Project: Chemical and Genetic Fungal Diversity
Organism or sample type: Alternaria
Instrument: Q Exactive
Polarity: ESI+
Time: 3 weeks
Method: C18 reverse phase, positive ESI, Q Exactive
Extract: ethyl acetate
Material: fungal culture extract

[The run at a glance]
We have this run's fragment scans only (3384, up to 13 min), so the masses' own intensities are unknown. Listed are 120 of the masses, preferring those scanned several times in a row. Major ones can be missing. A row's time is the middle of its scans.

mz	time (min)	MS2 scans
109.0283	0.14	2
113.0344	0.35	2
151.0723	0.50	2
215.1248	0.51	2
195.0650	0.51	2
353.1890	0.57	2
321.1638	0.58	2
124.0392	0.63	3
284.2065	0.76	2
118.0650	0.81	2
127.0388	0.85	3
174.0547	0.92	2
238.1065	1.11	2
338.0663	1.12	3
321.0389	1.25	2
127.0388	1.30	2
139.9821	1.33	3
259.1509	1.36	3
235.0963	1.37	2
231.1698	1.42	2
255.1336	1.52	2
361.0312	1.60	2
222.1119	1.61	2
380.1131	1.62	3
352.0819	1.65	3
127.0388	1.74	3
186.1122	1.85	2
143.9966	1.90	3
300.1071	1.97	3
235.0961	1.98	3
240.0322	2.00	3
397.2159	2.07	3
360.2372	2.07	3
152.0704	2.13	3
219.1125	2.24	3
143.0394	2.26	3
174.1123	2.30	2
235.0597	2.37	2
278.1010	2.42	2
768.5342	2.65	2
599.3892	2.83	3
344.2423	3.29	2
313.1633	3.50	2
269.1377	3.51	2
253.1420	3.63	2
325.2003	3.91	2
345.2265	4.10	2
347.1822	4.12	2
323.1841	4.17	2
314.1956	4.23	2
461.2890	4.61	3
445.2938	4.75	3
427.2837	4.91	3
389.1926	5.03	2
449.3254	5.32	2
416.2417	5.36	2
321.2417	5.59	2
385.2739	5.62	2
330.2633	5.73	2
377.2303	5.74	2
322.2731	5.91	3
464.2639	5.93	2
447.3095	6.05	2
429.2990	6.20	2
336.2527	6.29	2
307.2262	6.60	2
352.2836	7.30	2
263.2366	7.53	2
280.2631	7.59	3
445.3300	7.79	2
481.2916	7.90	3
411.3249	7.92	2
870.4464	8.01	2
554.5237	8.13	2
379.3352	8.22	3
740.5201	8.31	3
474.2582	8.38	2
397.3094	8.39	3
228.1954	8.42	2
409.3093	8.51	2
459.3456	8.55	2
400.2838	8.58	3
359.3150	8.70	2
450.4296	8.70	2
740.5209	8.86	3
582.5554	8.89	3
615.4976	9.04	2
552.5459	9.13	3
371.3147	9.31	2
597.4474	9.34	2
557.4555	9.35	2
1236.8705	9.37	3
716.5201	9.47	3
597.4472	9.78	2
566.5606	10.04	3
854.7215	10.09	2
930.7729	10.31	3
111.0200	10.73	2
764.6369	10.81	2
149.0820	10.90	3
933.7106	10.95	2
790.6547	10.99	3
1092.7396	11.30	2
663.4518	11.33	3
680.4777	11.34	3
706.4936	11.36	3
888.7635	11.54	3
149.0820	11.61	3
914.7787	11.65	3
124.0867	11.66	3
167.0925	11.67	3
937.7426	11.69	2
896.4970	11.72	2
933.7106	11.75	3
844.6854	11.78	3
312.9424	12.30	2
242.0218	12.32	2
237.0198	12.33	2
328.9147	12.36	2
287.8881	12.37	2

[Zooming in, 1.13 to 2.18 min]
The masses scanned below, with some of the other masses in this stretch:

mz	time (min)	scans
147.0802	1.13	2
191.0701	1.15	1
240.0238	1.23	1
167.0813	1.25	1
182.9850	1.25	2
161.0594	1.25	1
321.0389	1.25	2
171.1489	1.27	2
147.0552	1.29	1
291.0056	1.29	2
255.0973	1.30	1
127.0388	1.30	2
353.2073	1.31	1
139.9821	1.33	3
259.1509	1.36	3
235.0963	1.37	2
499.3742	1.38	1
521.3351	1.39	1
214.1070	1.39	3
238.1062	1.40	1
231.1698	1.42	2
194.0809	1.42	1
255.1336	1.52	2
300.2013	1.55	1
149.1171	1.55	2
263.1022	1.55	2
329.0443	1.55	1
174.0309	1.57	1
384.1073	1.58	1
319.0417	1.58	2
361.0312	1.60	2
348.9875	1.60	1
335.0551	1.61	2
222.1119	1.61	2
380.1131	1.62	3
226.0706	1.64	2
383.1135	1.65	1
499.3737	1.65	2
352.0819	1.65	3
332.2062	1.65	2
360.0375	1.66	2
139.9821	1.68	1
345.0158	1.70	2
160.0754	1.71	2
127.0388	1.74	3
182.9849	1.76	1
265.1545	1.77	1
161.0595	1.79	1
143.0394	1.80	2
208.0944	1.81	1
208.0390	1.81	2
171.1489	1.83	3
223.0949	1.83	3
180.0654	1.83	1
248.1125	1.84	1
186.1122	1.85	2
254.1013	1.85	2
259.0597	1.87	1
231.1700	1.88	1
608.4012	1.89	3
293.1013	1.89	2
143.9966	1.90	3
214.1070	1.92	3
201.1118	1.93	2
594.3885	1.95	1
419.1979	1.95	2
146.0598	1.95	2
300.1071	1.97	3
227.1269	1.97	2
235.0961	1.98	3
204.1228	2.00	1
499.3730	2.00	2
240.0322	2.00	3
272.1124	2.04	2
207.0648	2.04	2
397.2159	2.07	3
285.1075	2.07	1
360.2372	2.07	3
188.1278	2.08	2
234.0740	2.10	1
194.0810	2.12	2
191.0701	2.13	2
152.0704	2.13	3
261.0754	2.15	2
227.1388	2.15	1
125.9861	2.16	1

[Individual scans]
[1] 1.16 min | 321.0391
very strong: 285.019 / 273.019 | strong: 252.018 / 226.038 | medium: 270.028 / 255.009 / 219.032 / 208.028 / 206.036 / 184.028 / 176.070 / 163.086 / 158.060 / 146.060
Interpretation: Tentatively NC(=O)c1ccc(C(O)C(CO)NC(=O)C(Cl)Cl)cc1 or a related isomer (C12H14Cl2N2O4, [M+H]+). Estimated probability 0.51.
Chance of each structure for C12H14Cl2N2O4 [M+H]+:
NC(=O)c1ccc(C(O)C(CO)NC(=O)C(Cl)Cl)cc1 (0.36)
O=CNc1ccc(C(O)C(CO)NC(=O)C(Cl)Cl)cc1 (in silico) (0.03)
none of these (0.61)
Annotated peaks:
285.019 C12H11Cl2N2O2+ (2 H2O lost)
273.019 C11H11Cl2N2O2+ (CH4O2 lost)
255.009 C11H9Cl2N2O+
252.018 C9H12Cl2NO3+ (C3H3NO lost)
219.032 C11H8ClN2O+
208.028 C8H12Cl2NO+ (C4H3NO3 lost)
206.036 C11H9ClNO+
184.028 C6H12Cl2NO+ (C6H3NO3 lost)
176.070 C10H10NO2+ (C2H5Cl2NO2 lost)
163.086 C9H11N2O+ (C3H4Cl2O3 lost)
158.060 C10H8NO+
146.060 C9H8NO+ (C3H7Cl2NO3 lost)

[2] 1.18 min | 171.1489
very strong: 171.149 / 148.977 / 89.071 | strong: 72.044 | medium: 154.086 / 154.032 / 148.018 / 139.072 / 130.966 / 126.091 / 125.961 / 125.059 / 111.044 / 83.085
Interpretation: Ion formula probably C9H19N2O+.

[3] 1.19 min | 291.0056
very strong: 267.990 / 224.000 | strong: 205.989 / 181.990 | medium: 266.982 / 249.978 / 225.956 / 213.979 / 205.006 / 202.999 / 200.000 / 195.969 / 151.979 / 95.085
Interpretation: Likely iron adduct ion: FeC11H11N2O4+. Estimated probability 0.90.

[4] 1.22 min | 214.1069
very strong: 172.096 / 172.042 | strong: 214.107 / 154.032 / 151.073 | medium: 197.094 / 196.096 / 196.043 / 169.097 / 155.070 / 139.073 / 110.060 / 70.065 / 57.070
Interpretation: The ion is C10H16NO4+.

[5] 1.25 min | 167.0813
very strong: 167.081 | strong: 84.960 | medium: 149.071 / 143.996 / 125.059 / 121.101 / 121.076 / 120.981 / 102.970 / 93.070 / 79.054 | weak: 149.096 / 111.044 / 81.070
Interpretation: Likely formula C8H10N2O2 ([M+H]+, ion C8H11N2O2+).

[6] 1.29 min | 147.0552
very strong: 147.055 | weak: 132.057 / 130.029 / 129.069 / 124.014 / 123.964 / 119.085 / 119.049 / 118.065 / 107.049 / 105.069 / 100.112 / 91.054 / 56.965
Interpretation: Likely formula C8H6N2O ([M+H]+, ion C8H7N2O+).

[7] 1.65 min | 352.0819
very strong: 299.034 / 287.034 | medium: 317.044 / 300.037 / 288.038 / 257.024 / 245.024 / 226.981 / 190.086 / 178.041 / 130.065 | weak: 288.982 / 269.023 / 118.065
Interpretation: [M+NH4]+ of C13H16Cl2N2O4; best candidate, uncertain: CC(=O)Nc1ccc(C(O)C(CO)NC(=O)C(Cl)Cl)cc1. Estimated probability 0.66.
Chance of each structure for C13H16Cl2N2O4 [M+NH4]+:
CC(=O)Nc1ccc(C(O)C(CO)NC(=O)C(Cl)Cl)cc1 (0.66)
CC(=O)Nc1cccc(C(O)C(CO)NC(=O)C(Cl)Cl)c1 (in silico) (0.03)
none of these (0.31)
Annotated peaks:
317.044 C13H15Cl2N2O3+ (H2O + NH3 lost)
299.034 C13H13Cl2N2O2+ (2 H2O + NH3 lost)
287.034 C12H13Cl2N2O2+
269.023 C12H11Cl2N2O+
257.024 C11H11Cl2N2O+
245.024 C10H11Cl2N2O+ (C3H9NO3 lost)
190.086 C11H12NO2+
178.041 C10H9ClN+
130.065 C9H8N+
118.065 C8H8N+

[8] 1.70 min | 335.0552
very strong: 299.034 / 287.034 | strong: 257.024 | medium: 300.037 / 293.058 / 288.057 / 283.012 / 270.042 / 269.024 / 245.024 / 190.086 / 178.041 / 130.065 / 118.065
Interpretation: Appears at about the same time as scan 7, and together they fit one molecule, C13H16Cl2N2O4, as [M+NH4]+ there and [M+H]+ here. That would make the ion C13H17Cl2N2O4+.
Chance of each structure for C13H16Cl2N2O4 [M+H]+:
CC(=O)Nc1ccc(C(O)C(CO)NC(=O)C(Cl)Cl)cc1 (0.44)
none of these (0.56)
Annotated peaks:
299.034 C13H13Cl2N2O2+ (2 H2O lost)
293.058 C12H17Cl2NO3+•
287.034 C12H13Cl2N2O2+ (CH4O2 lost)
269.024 C12H11Cl2N2O+
257.024 C11H11Cl2N2O+ (C2H6O3 lost)
245.024 C10H11Cl2N2O+ (C3H6O3 lost)
190.086 C11H12NO2+ (C2H5Cl2NO2 lost)
178.041 C10H9ClN+ (C3H8ClNO4 lost)
130.065 C9H8N+
118.065 C8H8N+

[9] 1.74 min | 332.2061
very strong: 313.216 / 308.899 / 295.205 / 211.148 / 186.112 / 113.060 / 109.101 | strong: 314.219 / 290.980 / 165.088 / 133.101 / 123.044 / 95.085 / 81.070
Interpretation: Ion formula probably C16H30NO6+. This scan alone may not settle the call.

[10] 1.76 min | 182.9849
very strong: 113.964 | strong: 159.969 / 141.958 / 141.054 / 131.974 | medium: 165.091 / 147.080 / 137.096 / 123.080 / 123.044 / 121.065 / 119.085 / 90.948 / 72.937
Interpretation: Likely iron adduct ion: FeC5H7N2O2+. Estimated probability 0.80.

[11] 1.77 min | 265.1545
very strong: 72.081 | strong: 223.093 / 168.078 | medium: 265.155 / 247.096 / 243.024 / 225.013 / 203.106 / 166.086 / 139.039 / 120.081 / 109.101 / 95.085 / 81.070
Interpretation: Tentatively Valylphenylalanine, CC(C)C(N)C(=O)NC(Cc1ccccc1)C(=O)O or a related isomer (C14H20N2O3, [M+H]+). Estimated probability 0.54.
Annotated peaks:
265.155 C14H21N2O3+ (precursor)
203.106 C13H15O2+ (CH6N2O lost)
168.078 C9H12O3+•
166.086 C9H12NO2+ (C5H9NO lost)
139.039 C7H7O3+ (C7H14N2 lost)
120.081 C8H10N+ (C6H11NO3 lost)
109.101 C8H13+ (C6H8N2O3 lost)
95.085 C7H11+ (C7H10N2O3 lost)
81.070 C6H9+ (C8H12N2O3 lost)
72.081 C4H10N+ (C10H11NO3 lost)

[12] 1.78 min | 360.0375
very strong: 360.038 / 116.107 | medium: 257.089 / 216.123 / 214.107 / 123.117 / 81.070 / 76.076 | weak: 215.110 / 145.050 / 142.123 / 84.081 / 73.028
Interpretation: Ranked ion formulas (unconfirmed): C12H17ClNNaO6P+ 0.11. By mass alone: 145.050 C6H9O4+, 123.117 C9H15+, 116.107 C6H14NO+, 84.081 C5H10N+, 81.070 C6H9+, 76.076 C3H10NO+.

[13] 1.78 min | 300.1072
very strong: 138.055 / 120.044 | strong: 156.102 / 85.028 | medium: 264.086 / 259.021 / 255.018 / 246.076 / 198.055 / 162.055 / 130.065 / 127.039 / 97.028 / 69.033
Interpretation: Tentatively O=C(O)c1ccccc1NC1OC(CO)C(O)C(O)C1O or a related isomer (C13H17NO7, [M+H]+). Estimated probability 0.52.
Chance of each structure for C13H17NO7 [M+H]+:
O=C(O)c1ccccc1NC1OC(CO)C(O)C(O)C1O (0.35)
anthraniloyl-O-glucose, Nc1ccccc1C(=O)OC1OC(CO)C(O)C(O)C1O (0.06)
2-[(3,4,5,6-tetrahydroxy-2-oxohexyl)amino]benzoic acid, O=C(O)c1ccccc1NCC(=O)C(O)C(O)C(O)CO (0.04)
none of these (0.55)
Annotated peaks:
264.086 C13H14NO5+ (2 H2O lost)
246.076 C13H12NO4+ (3 H2O lost)
198.055 C12H8NO2+
162.055 C9H8NO2+ (C4H10O5 lost)
156.102 C8H14NO2+ (C5H4O5 lost)
138.055 C7H8NO2+ (C6H10O5 lost)
130.065 C9H8N+ (C4H10O7 lost)
127.039 C6H7O3+ (C7H11NO4 lost)
120.044 C7H6NO+ (C6H12O6 lost)
97.028 C5H5O2+
85.028 C4H5O2+
69.033 C4H5O+

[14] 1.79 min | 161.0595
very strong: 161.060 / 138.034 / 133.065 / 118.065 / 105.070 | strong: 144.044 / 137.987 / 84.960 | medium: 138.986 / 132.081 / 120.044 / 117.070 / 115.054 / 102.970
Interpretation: Neutral losses: CO to 133.065, CO2 to 117.070, CH2O2 to 115.054. By mass alone: 117.070 C9H9+, 115.054 C9H7+, 105.070 C8H9+.

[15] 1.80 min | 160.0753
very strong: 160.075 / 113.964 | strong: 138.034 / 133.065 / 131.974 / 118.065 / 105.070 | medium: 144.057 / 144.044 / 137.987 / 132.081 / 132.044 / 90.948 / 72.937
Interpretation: Ion formula probably C10H10NO+.

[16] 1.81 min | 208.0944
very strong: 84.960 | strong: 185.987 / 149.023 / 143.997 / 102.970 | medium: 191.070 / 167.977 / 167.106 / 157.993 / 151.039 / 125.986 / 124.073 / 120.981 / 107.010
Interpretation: Ion formula probably C9H15NNaO3+. This ion alone may not settle the call. Much of the strong signal is not assigned to this ion.

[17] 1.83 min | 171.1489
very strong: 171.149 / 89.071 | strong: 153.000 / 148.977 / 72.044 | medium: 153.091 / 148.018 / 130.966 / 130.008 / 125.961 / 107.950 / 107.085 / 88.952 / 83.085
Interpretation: Tentatively 3-Cyclohexyl-1,1-dimethylurea, CN(C)C(=O)NC1CCCCC1 or a related isomer (C9H18N2O, [M+H]+).

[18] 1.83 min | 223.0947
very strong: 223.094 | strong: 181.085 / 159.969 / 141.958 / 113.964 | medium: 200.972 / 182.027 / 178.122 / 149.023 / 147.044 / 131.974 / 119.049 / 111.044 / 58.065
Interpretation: Neutral losses: C2H2O to 181.085. By mass alone: 111.044 C6H7O2+, 58.065 C3H8N+.

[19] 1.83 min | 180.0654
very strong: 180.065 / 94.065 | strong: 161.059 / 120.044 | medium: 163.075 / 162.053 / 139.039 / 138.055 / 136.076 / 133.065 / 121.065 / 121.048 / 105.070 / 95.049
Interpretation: Tentatively 4-Acetamidobenzoic acid, CC(=O)Nc1ccc(C(=O)O)cc1 or a related isomer (C9H9NO3, [M+H]+). Estimated probability 0.61.
Chance of each structure for C9H9NO3 [M+H]+:
4-Acetamidobenzoic acid, CC(=O)Nc1ccc(C(=O)O)cc1 (0.48)
none of these (0.52)
Annotated peaks:
180.065 C9H10NO3+ (precursor)
139.039 C7H7O3+ (C2H3N lost)
138.055 C7H8NO2+ (C2H2O lost)
136.076 C8H10NO+ (CO2 lost)
121.065 C8H9O+ (CHNO2 lost)
120.044 C7H6NO+ (C2H4O2 lost)
105.070 C8H9+ (CHNO3 lost)
95.049 C6H7O+ (C3H3NO2 lost)
94.065 C6H8N+ (C3H2O3 lost)

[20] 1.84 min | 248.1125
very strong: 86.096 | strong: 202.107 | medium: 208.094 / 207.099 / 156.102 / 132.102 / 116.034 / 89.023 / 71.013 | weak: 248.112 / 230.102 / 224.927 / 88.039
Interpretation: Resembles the [M+H]+ spectrum of 2-(3-carboxypropanoylamino)-3-methylpentanoic acid (CCC(C)C(NC(=O)CCC(=O)O)C(=O)O, m/z 232.1179); the precursor differs by +O. (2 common, 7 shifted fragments) Formula C10H17NO6, [M+H]+. Treat the relationship as a lead only.
Annotated peaks:
248.112 C10H18NO6+ (precursor)
230.102 C10H16NO5+ (H2O lost)
202.107 C9H16NO4+ (CH2O2 lost)
132.102 C6H14NO2+ (C4H4O4 lost)
116.034 C4H6NO3+ (C6H12O3 lost)
89.023 C3H5O3+ (C7H13NO3 lost)
88.039 C3H6NO2+ (C7H12O4 lost)
86.096 C5H12N+ (C5H6O6 lost)
71.013 C3H3O2+ (C7H15NO4 lost)

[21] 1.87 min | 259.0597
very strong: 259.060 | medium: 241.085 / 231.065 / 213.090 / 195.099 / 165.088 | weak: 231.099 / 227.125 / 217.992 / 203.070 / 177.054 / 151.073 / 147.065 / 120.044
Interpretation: Neutral losses: CO to 231.065.

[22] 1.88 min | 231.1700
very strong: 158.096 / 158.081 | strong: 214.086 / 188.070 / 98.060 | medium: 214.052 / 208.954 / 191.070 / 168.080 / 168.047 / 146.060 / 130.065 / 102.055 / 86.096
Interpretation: Ion formula probably C11H23N2O3+. This scan alone may not settle the call. Much of the strong signal is not assigned to this ion.

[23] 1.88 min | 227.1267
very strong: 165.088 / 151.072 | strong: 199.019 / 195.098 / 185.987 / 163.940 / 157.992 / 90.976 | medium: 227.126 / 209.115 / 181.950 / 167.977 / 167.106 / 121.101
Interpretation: The ion is C12H19O4+. This scan alone may not settle the call. Much of the strong signal is not assigned to this ion.

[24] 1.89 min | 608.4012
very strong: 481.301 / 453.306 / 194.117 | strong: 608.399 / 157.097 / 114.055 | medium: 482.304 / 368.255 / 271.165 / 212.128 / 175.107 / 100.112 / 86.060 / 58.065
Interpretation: Likely formula C31H53N5O7 ([M+H]+, ion C31H54N5O7+). Estimated probability 1.00.
Chance of each structure for C31H53N5O7 [M+H]+:
CCC(C)C1NC(=O)C2CCCN2C(=O)C(C(C)CC)OC(=O)CCNC(=O)C(C)N(C)C(=O)C(C(C)CC)N(C)C1=O (0.07)
CCC(C)C1N=C(O)C2CCCN2C(=O)C(CC(C)C)OC(=O)CCN=C(O)C(C)N(C)C(=O)C(C(C)CC)N(C)C1=O (0.06)
none of these (0.87)
Annotated peaks:
608.399 C31H54N5O7+ (precursor)
481.301 C24H41N4O6+ (C7H13NO lost)
453.306 C23H41N4O5+ (C8H13NO2 lost)
368.255 C19H34N3O4+
271.165 C13H23N2O4+
212.128 C11H18NO3+
194.117 C11H16NO2+
175.107 C7H15N2O3+
157.097 C7H13N2O2+
114.055 C5H8NO2+
100.112 C6H14N+
86.060 C4H8NO+
58.065 C3H8N+

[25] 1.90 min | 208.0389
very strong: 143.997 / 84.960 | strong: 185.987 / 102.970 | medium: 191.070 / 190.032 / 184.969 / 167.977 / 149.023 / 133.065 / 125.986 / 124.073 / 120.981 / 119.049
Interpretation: Unknown.

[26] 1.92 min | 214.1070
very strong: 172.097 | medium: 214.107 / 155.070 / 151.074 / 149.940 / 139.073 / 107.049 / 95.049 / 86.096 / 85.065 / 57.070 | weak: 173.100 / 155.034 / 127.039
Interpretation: The ion is C10H16NO4+. Estimated probability 1.00.
Annotated peaks:
214.107 C10H16NO4+ (precursor)
172.097 C8H14NO3+ (C2H2O lost)
155.070 C8H11O3+ (C2H5NO lost)
107.049 C7H7O+ (C3H9NO3 lost)
95.049 C6H7O+ (C4H9NO3 lost)
86.096 C5H12N+ (C5H4O4 lost)
85.065 C5H9O+ (C5H7NO3 lost)
57.070 C4H9+ (C6H7NO4 lost)

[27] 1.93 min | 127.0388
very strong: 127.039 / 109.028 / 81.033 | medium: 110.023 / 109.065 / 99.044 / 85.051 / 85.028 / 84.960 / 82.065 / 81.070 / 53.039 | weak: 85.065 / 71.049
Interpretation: The ion is C6H7O3+. Estimated probability 1.00.
Annotated peaks:
127.039 C6H7O3+ (precursor)
109.028 C6H5O2+ (H2O lost)
99.044 C5H7O2+ (CO lost)
85.028 C4H5O2+ (C2H2O lost)
81.033 C5H5O+ (CH2O2 lost)
71.049 C4H7O+ (C2O2 lost)
53.039 C4H5+ (C2H2O3 lost)

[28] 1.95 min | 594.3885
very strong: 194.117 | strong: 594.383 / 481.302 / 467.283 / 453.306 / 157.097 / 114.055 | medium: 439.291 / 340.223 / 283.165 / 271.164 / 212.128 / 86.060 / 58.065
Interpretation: By mass alone: 157.097 C7H13N2O2+, 114.055 C5H8NO2+, 86.060 C4H8NO+, 58.065 C3H8N+.

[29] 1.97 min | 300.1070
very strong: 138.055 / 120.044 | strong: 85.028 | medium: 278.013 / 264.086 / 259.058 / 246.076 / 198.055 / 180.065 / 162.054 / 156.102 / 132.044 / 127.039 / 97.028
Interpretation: Likely formula C13H17NO7 ([M+H]+, ion C13H18NO7+). Estimated probability 0.99.
Chance of each structure for C13H17NO7 [M+H]+:
O=C(O)c1ccccc1NC1OC(CO)C(O)C(O)C1O (0.36)
anthraniloyl-O-glucose, Nc1ccccc1C(=O)OC1OC(CO)C(O)C(O)C1O (0.05)
none of these (0.59)
Annotated peaks:
264.086 C13H14NO5+ (2 H2O lost)
246.076 C13H12NO4+ (3 H2O lost)
198.055 C12H8NO2+
180.065 C9H10NO3+ (C4H8O4 lost)
162.054 C9H8NO2+ (C4H10O5 lost)
156.102 C8H14NO2+ (C5H4O5 lost)
138.055 C7H8NO2+ (C6H10O5 lost)
132.044 C8H6NO+ (C5H12O6 lost)
127.039 C6H7O3+ (C7H11NO4 lost)
120.044 C7H6NO+ (C6H12O6 lost)
97.028 C5H5O2+
85.028 C4H5O2+

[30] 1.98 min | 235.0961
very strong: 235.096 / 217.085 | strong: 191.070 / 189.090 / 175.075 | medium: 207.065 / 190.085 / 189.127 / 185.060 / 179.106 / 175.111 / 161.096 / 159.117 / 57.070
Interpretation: The ion is C13H15O4+. Estimated probability 1.00.
Annotated peaks:
235.096 C13H15O4+ (precursor)
217.085 C13H13O3+ (H2O lost)
207.065 C11H11O4+ (C2H4 lost)
191.070 C11H11O3+ (C2H4O lost)
189.090 C12H13O2+ (CH2O2 lost)
185.060 C12H9O2+
179.106 C11H15O2+ (C2O2 lost)
175.075 C11H11O2+ (C2H4O2 lost)
161.096 C11H13O+ (C2H2O3 lost)
57.070 C4H9+ (C9H6O4 lost)

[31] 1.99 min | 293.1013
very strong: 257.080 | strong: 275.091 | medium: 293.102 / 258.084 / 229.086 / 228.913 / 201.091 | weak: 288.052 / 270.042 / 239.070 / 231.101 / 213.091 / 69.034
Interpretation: [M+H]+ of Altenuene (C15H16O6); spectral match. C1(O)CC2(C)OC(=O)c3c(O)cc(OC)cc3C2=CC1O.
Annotated peaks:
293.102 C15H17O6+ (precursor)
275.091 C15H15O5+ (H2O lost)
257.080 C15H13O4+ (2 H2O lost)
239.070 C15H11O3+ (3 H2O lost)
231.101 C14H15O3+ (CH2O3 lost)
229.086 C14H13O3+ (CH2O2 + H2O lost)
213.091 C14H13O2+ (CH4O4 lost)
201.091 C13H13O2+ (C2H4O4 lost)
69.034 C4H5O+

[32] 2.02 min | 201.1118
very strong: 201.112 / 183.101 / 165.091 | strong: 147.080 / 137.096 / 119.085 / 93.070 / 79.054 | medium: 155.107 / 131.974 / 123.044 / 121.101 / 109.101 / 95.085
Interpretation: The ion is C10H17O4+. Estimated probability 1.00.
Annotated peaks:
201.112 C10H17O4+ (precursor)
183.101 C10H15O3+ (H2O lost)
165.091 C10H13O2+ (2 H2O lost)
155.107 C9H15O2+ (CH2O2 lost)
147.080 C10H11O+ (3 H2O lost)
137.096 C9H13O+ (CH2O2 + H2O lost)
123.044 C7H7O2+
119.085 C9H11+
109.101 C8H13+ (C2H4O4 lost)
95.085 C7H11+ (C3H6O4 lost)
93.070 C7H9+ (C3H8O4 lost)
79.054 C6H7+ (C4H10O4 lost)

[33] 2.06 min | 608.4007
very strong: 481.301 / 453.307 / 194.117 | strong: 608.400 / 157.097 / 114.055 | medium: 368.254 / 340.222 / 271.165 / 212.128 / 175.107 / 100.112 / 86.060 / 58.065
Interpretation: Likely formula C31H53N5O7 ([M+H]+, ion C31H54N5O7+). Estimated probability 1.00.
Chance of each structure for C31H53N5O7 [M+H]+:
CCC(C)C1NC(=O)C2CCCN2C(=O)C(C(C)CC)OC(=O)CCNC(=O)C(C)N(C)C(=O)C(C(C)CC)N(C)C1=O (0.07)
CCC(C)C1N=C(O)C2CCCN2C(=O)C(CC(C)C)OC(=O)CCN=C(O)C(C)N(C)C(=O)C(C(C)CC)N(C)C1=O (0.06)
none of these (0.87)
Annotated peaks:
608.400 C31H54N5O7+ (precursor)
481.301 C24H41N4O6+ (C7H13NO lost)
453.307 C23H41N4O5+ (C8H13NO2 lost)
368.254 C19H34N3O4+
340.222 C17H30N3O4+
271.165 C13H23N2O4+
212.128 C11H18NO3+
194.117 C11H16NO2+
175.107 C7H15N2O3+
157.097 C7H13N2O2+
114.055 C5H8NO2+
100.112 C6H14N+
86.060 C4H8NO+
58.065 C3H8N+

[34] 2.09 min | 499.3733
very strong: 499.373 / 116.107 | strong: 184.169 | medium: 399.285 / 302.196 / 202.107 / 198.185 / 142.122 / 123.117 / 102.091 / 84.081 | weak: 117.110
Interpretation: Likely formula C27H50N2O6 ([M+H]+, ion C27H51N2O6+). Estimated probability 0.94.
Annotated peaks:
499.373 C27H51N2O6+ (precursor)
399.285 C21H39N2O5+ (C6H12O lost)
302.196 C15H28NO5+ (C12H23NO lost)
202.107 C9H16NO4+
198.185 C12H24NO+
184.169 C11H22NO+
142.122 C8H16NO+
123.117 C9H15+
116.107 C6H14NO+
102.091 C5H12NO+
84.081 C5H10N+

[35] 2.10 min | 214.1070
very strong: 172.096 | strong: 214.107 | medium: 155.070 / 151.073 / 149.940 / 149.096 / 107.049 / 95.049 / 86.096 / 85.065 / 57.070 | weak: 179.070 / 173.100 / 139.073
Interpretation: The ion is C10H16NO4+. Estimated probability 1.00.
Annotated peaks:
214.107 C10H16NO4+ (precursor)
172.096 C8H14NO3+ (C2H2O lost)
155.070 C8H11O3+ (C2H5NO lost)
107.049 C7H7O+ (C3H9NO3 lost)
95.049 C6H7O+ (C4H9NO3 lost)
86.096 C5H12N+ (C5H4O4 lost)
85.065 C5H9O+ (C5H7NO3 lost)
57.070 C4H9+ (C6H7NO4 lost)

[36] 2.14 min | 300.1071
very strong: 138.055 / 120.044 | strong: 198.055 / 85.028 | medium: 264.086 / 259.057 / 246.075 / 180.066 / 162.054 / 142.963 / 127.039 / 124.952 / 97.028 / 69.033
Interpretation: Likely formula C13H17NO7 ([M+H]+, ion C13H18NO7+). Estimated probability 0.99.
Chance of each structure for C13H17NO7 [M+H]+:
O=C(O)c1ccccc1NC1OC(CO)C(O)C(O)C1O (0.36)
anthraniloyl-O-glucose, Nc1ccccc1C(=O)OC1OC(CO)C(O)C(O)C1O (0.05)
none of these (0.59)
Annotated peaks:
264.086 C13H14NO5+ (2 H2O lost)
246.075 C13H12NO4+ (3 H2O lost)
198.055 C12H8NO2+
180.066 C9H10NO3+ (C4H8O4 lost)
162.054 C9H8NO2+ (C4H10O5 lost)
138.055 C7H8NO2+ (C6H10O5 lost)
127.039 C6H7O3+ (C7H11NO4 lost)
120.044 C7H6NO+ (C6H12O6 lost)
97.028 C5H5O2+
85.028 C4H5O2+
69.033 C4H5O+

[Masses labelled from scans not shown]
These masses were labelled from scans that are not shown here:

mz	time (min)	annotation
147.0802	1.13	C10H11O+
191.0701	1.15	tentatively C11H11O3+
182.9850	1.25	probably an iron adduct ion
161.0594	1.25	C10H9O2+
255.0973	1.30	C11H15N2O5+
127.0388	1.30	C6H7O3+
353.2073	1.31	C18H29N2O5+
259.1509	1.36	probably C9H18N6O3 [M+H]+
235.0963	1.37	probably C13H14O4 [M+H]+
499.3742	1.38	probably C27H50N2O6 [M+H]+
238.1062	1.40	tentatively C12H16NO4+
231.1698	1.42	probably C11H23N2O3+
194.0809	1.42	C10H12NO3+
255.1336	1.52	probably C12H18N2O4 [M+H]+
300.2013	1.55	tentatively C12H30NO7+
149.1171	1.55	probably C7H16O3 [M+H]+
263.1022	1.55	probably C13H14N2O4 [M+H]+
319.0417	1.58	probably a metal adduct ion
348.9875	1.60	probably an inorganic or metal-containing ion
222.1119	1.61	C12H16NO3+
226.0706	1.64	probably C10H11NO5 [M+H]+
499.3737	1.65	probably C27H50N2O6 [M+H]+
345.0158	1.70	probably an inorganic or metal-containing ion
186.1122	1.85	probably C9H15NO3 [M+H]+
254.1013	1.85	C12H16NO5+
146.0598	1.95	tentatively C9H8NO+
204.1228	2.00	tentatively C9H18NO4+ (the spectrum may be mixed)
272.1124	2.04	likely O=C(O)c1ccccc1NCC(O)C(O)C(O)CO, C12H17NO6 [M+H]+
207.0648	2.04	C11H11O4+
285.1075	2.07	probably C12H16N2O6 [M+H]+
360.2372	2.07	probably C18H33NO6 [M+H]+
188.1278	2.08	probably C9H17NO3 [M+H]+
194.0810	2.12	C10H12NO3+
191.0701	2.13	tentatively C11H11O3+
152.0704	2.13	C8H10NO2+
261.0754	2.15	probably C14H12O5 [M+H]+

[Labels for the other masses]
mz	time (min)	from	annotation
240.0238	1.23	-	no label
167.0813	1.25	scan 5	probably C8H10N2O2 [M+H]+
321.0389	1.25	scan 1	tentatively NC(=O)c1ccc(C(O)C(CO)NC(=O)C(Cl)Cl)cc1 or an isomer, C12H14Cl2N2O4 [M+H]+
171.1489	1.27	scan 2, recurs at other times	tentatively C9H19N2O+ (perhaps background, or a peak's tail)
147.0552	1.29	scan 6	probably C8H6N2O [M+H]+
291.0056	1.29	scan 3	probably an iron adduct ion
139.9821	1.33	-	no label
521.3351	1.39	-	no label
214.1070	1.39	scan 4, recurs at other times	probably C10H16NO4+ (perhaps background, or a peak's tail)
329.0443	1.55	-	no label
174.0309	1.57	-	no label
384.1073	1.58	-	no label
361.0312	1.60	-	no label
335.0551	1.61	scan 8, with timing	probably [M+H]+ of the molecule that gives 352.0819 (tentatively CC(=O)Nc1ccc(C(O)C(CO)NC(=O)C(Cl)Cl)cc1)
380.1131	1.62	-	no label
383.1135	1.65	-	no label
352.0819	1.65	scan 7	tentatively CC(=O)Nc1ccc(C(O)C(CO)NC(=O)C(Cl)Cl)cc1, C13H16Cl2N2O4 [M+NH4]+
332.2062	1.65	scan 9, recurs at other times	tentatively C16H30NO6+ (perhaps background, or a peak's tail)
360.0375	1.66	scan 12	no label
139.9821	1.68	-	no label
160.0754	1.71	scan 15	tentatively C10H10NO+
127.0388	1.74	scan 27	C6H7O3+
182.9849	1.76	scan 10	probably an iron adduct ion
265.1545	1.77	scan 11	tentatively Valylphenylalanine or an isomer, C14H20N2O3 [M+H]+
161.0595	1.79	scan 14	no label
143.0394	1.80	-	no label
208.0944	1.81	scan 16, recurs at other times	tentatively C9H15NNaO3+ (the spectrum may be mixed) (perhaps background, or a peak's tail)
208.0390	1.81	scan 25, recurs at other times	no label (perhaps background, or a peak's tail)
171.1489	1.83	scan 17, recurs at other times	tentatively 3-Cyclohexyl-1,1-dimethylurea or an isomer, C9H18N2O [M+H]+ (perhaps background, or a peak's tail)
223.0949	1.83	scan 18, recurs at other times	no label (perhaps background, or a peak's tail)
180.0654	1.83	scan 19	tentatively 4-Acetamidobenzoic acid or an isomer, C9H9NO3 [M+H]+
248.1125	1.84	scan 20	probably C10H17NO6 [M+H]+
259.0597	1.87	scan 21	no label
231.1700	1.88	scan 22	tentatively C11H23N2O3+ (the spectrum may be mixed)
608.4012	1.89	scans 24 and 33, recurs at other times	probably C31H53N5O7 [M+H]+ (perhaps background, or a peak's tail)
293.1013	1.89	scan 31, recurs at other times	putatively Altenuene, C15H16O6 [M+H]+ (perhaps background, or a peak's tail)
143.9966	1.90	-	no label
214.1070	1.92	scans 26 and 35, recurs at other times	C10H16NO4+ (perhaps background, or a peak's tail)
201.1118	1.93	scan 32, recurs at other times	C10H17O4+ (perhaps background, or a peak's tail)
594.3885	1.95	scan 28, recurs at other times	no label (perhaps background, or a peak's tail)
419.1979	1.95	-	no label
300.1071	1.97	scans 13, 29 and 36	tentatively O=C(O)c1ccccc1NC1OC(CO)C(O)C(O)C1O or an isomer, C13H17NO7 [M+H]+
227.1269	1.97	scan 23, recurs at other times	probably C12H19O4+ (the spectrum may be mixed) (perhaps background, or a peak's tail)
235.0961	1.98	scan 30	C13H15O4+
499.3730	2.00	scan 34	probably C27H50N2O6 [M+H]+
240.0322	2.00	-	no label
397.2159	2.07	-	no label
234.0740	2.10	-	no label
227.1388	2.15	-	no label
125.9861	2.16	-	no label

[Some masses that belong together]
- At 1.65 min, 2 masses probably come from one molecule, tentatively CC(=O)Nc1ccc(C(O)C(CO)NC(=O)C(Cl)Cl)cc1 (C13H16Cl2N2O4): 352.0819 [M+NH4]+ and 335.0551 [M+H]+.